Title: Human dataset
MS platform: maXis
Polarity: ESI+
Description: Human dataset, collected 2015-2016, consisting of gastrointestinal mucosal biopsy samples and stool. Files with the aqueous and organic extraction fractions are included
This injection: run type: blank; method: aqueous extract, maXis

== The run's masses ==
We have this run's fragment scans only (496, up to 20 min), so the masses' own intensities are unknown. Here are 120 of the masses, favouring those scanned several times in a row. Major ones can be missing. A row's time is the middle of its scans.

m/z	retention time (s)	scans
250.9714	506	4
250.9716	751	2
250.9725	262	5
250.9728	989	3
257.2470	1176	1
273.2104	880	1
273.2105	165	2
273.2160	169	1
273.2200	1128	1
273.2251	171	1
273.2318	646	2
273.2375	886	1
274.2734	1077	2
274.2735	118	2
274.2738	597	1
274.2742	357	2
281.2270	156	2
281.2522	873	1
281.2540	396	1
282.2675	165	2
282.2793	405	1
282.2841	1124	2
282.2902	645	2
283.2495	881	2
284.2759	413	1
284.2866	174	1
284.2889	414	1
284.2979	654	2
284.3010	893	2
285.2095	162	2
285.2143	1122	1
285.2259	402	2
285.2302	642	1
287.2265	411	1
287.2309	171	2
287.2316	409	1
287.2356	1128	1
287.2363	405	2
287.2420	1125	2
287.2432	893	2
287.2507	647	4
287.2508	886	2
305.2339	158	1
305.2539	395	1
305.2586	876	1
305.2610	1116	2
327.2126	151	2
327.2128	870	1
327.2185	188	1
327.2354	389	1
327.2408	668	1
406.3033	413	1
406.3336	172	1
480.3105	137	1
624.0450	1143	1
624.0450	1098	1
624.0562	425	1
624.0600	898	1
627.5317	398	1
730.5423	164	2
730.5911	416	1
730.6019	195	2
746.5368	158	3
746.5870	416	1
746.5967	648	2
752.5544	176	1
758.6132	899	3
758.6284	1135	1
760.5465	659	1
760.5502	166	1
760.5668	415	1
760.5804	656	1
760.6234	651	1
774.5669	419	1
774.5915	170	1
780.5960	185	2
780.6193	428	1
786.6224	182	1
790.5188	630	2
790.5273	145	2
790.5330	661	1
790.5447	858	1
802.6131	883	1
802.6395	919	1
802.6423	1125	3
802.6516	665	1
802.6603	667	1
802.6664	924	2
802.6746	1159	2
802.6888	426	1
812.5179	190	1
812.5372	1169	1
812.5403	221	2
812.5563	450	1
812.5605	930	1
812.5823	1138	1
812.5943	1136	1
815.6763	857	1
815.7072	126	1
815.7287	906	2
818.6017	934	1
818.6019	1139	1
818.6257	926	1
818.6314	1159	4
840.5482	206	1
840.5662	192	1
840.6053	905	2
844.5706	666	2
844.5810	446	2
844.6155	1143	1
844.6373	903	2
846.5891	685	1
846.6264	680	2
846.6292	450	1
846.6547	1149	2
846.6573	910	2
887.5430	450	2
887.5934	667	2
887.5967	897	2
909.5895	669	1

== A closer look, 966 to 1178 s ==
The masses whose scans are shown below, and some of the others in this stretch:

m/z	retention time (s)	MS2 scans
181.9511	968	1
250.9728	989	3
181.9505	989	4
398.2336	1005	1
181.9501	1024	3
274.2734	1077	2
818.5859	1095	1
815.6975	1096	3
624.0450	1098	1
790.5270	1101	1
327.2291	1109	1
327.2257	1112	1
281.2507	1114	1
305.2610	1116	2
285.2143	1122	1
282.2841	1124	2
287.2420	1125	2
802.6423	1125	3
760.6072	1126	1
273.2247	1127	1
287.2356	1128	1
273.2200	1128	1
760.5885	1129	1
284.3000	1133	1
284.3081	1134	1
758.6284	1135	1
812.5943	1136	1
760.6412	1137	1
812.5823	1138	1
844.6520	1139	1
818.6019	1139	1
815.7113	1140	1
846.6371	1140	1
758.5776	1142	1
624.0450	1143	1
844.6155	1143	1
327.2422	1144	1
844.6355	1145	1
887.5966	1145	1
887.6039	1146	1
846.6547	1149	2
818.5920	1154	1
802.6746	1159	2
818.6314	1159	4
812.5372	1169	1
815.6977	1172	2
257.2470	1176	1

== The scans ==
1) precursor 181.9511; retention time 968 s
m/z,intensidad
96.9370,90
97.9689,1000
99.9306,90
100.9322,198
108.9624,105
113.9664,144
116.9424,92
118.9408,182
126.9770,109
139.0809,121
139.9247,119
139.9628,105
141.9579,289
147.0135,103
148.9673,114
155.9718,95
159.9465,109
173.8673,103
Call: Reads as inorganic or metal-containing ion. This scan alone may not settle the call.

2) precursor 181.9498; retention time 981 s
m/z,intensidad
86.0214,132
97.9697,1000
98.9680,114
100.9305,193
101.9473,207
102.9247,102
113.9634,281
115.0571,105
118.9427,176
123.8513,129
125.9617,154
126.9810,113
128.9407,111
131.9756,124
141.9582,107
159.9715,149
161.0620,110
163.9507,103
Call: Reads as inorganic or metal-containing ion. This scan alone may not settle the call.

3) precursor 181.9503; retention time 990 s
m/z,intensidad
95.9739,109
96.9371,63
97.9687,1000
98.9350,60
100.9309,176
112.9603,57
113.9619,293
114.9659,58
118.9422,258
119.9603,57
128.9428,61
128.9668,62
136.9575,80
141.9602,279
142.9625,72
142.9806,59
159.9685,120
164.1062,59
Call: Reads as inorganic or metal-containing ion.

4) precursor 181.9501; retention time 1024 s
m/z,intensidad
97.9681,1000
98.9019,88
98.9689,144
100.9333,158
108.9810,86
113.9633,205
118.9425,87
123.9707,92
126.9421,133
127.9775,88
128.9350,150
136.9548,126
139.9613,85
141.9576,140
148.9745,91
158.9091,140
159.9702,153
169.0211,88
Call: Reads as inorganic or metal-containing ion. This scan alone may not settle the call.

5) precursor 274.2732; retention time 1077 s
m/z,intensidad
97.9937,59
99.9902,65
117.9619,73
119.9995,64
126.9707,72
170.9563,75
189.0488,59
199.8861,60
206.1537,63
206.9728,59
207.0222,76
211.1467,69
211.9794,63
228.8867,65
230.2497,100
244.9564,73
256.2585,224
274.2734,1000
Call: Best ion formula, uncertain: C16H36NO2+.

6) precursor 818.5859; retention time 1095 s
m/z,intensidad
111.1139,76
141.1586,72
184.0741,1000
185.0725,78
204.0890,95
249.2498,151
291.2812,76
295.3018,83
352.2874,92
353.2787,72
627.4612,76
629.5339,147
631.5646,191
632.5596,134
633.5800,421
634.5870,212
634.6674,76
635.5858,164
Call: Lipid: PS 38:1 (C44H84NO10P, [M+H]+). Sum composition; the individual chains are not resolved.
Peak formulas, by exact mass:
353.2787 = C18H42O4P+
627.4612 = C32H68O9P+
629.5339 = C37H73O7+
631.5646 = C41H75O4+
632.5596 = C40H74NO4+
633.5800 = C41H77O4+
634.5870 = C37H81NO4P+

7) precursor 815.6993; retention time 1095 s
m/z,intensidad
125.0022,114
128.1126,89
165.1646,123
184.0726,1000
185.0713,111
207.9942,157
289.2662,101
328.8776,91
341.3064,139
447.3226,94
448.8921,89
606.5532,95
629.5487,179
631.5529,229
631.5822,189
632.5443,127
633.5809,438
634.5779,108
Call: Lipid: SM 42:1;O2 (C47H95N2O6P, [M+H]+). Only the total of carbons and double bonds is known.
Peak formulas, by exact mass:
165.1646 = C12H21+
184.0726 = C5H15NO4P+
606.5532 = C35H77NO4P+
631.5529 = C36H76N2O4P+

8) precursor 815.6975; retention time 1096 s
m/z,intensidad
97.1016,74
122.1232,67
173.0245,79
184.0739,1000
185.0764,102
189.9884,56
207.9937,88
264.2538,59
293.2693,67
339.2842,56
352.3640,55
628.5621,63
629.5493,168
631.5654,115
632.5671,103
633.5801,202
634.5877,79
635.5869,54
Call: Lipid: SM 42:1;O2 (C47H95N2O6P, [M+H]+). Sum composition; the individual chains are not resolved.
Peak formulas, by exact mass:
97.1016 = C7H13+
189.9884 = C5H5NO5P+

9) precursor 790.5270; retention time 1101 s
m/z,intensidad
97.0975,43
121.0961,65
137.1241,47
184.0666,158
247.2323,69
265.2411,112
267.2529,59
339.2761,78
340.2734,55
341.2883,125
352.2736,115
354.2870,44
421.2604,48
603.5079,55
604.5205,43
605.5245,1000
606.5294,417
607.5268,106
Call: Likely formula C41H76NO11P ([M+H]+, ion C41H77NO11P+).
Peak formulas, by exact mass:
603.5079 = C35H72O5P+
605.5245 = C35H74O5P+

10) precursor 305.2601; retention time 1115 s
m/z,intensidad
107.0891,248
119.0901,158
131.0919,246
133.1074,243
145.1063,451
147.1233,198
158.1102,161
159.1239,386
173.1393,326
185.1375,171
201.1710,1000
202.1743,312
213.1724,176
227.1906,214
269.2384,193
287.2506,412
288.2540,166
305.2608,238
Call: Mass differences fit H2O to 287.2506, 2 H2O to 269.2384.

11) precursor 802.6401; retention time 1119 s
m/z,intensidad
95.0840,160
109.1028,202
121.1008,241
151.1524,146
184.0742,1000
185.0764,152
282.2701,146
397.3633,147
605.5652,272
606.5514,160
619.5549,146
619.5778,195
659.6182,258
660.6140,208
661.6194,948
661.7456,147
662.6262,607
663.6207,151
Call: Mass differences fit C2H8NO4P to 661.6194. By mass alone: 121.1008 C9H13+.

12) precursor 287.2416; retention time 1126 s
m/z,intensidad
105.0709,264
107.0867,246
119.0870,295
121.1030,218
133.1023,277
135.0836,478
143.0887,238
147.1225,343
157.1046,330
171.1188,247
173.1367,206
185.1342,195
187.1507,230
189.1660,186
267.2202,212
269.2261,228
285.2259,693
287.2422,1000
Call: By mass alone: 147.1225 C5H15N4O+.

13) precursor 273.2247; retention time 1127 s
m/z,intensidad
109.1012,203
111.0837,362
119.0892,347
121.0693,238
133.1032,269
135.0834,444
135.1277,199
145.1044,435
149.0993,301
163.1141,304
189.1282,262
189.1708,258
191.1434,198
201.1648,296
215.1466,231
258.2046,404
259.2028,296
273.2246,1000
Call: No confident match or formula.

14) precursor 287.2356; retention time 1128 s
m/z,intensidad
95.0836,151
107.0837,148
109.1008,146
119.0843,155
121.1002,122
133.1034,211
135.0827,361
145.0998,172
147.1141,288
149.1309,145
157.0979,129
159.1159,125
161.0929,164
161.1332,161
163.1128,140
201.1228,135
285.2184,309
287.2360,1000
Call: Ion formula C20H31O+; adduct and structure open.

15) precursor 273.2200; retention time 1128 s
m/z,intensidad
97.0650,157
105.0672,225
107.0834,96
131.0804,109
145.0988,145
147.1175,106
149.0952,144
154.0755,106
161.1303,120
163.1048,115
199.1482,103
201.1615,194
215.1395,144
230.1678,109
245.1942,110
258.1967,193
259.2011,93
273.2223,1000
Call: Best ion formula, uncertain: C19H29O+.

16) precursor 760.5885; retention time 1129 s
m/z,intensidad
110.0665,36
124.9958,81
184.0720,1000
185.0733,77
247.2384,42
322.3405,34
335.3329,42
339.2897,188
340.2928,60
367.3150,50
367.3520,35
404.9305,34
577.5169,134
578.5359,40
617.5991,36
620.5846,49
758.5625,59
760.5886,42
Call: Tentatively the lipid PC 34:1 (C42H82NO8P, [M+H]+).
Peak formulas, by exact mass:
184.0720 = C5H15NO4P+
339.2897 = C21H39O3+
577.5169 = C37H69O4+
760.5886 = precursor

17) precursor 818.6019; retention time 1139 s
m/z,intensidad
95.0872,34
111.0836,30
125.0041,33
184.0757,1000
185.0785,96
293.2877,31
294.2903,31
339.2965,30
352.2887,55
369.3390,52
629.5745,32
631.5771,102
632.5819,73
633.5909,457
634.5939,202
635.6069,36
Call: Best ion formula, uncertain: C48H85NO7P+. Likely class: Glycerophospholipids.
Peak formulas, by exact mass:
184.0757 = C12H10NO+

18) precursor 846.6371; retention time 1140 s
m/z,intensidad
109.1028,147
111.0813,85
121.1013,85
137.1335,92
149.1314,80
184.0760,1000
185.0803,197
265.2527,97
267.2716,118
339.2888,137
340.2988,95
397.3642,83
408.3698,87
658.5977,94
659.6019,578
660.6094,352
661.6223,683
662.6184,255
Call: By mass alone: 137.1335 C10H17+, 121.1013 C9H13+, 111.0813 C7H11O+.

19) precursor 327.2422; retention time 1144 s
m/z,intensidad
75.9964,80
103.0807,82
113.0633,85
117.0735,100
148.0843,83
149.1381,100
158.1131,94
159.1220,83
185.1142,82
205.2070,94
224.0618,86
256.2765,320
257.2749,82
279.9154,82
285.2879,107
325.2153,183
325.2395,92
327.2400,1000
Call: By mass alone: 149.1381 C5H17N4O+.

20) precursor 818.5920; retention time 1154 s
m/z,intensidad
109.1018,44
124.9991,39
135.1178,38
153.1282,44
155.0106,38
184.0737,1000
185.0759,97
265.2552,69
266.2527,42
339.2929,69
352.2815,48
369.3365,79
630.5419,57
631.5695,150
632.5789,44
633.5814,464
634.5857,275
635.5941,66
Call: PS 38:1, C44H84NO10P, [M+H]+; phosphatidylserine by its class-specific fragments. Only the total of carbons and double bonds is known.
Peak formulas, by exact mass:
109.1018 = C8H13+
153.1282 = C10H17O+
352.2815 = C21H38NO3+
369.3365 = C23H45O3+
630.5419 = C40H72NO4+
631.5695 = C41H75O4+
632.5789 = C37H78NO6+
633.5814 = C41H77O4+
634.5857 = C37H81NO4P+
635.5941 = C41H79O4+

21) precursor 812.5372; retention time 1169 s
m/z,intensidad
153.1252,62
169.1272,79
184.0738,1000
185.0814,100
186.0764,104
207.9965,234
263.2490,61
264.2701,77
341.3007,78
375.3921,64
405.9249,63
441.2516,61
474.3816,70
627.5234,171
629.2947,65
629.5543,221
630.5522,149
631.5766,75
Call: Likely formula C44H78NO10P ([M+H]+, ion C44H79NO10P+). Likely class: Glycerophospholipids.
Peak formulas, by exact mass:
185.0814 = C9H13O4+
264.2701 = C18H34N+
441.2516 = C27H38O3P+

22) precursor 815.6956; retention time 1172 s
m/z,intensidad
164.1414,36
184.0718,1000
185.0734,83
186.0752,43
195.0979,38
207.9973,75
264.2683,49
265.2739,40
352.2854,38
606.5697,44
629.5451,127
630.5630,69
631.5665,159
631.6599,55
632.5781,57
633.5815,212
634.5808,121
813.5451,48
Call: Level 3: SM 42:1;O2 | C47H95N2O6P | [M+H]+.
Peak formulas, by exact mass:
184.0718 = C5H15NO4P+
264.2683 = C18H34N+

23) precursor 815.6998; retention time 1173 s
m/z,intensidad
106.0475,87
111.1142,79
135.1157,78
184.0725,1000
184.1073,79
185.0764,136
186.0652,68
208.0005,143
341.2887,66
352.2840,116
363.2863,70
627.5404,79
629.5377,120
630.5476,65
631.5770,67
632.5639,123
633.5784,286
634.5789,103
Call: Fragments are those of a sphingomyelin. Mass fits SM 42:1;O2, C47H95N2O6P, as [M+H]+.
Peak formulas, by exact mass:
135.1157 = C10H15+
184.0725 = C5H15NO4P+
352.2840 = C21H38NO3+
629.5377 = C36H74N2O4P+
631.5770 = C38H80O4P+

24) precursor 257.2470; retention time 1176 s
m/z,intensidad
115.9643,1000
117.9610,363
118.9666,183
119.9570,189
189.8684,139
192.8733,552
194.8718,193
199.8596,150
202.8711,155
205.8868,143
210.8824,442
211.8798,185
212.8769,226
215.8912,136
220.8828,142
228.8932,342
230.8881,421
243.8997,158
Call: Best ion formula, uncertain: C16H33O2+. Much of the strong signal is not assigned to this ion.

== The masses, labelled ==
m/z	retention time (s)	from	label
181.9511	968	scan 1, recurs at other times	probably an inorganic or metal-containing ion (perhaps background, or a peak's tail)
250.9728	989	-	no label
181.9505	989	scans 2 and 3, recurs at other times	probably an inorganic or metal-containing ion (perhaps background, or a peak's tail)
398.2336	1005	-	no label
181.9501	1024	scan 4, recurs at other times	probably an inorganic or metal-containing ion (perhaps background, or a peak's tail)
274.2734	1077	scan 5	tentatively C16H36NO2+
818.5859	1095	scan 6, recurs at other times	PS 38:1, C44H84NO10P [M+H]+ (perhaps background, or a peak's tail)
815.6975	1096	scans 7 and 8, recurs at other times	SM 42:1;O2, C47H95N2O6P [M+H]+ (perhaps background, or a peak's tail)
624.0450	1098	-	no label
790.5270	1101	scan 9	probably C41H76NO11P [M+H]+
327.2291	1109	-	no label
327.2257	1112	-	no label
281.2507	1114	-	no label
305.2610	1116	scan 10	no label
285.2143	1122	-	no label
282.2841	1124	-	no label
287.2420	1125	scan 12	no label
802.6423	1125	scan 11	no label
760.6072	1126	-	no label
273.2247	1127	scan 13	no label
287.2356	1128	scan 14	probably C20H31O+
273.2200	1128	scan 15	tentatively C19H29O+
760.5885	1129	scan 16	tentatively PC 34:1, C42H82NO8P [M+H]+
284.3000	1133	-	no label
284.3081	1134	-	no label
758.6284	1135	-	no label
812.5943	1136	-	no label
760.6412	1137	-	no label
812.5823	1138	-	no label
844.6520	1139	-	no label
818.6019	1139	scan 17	tentatively C48H85NO7P+
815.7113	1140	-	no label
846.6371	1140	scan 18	no label
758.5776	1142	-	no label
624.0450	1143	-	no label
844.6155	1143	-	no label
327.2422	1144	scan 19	no label
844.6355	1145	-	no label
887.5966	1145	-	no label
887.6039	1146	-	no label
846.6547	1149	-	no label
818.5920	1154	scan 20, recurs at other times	PS 38:1, C44H84NO10P [M+H]+ (perhaps background, or a peak's tail)
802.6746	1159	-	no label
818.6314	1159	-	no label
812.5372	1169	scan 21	probably C44H78NO10P [M+H]+
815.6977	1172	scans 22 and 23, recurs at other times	SM 42:1;O2, C47H95N2O6P [M+H]+ (perhaps background, or a peak's tail)
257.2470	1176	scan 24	tentatively C16H33O2+ (the spectrum may be mixed)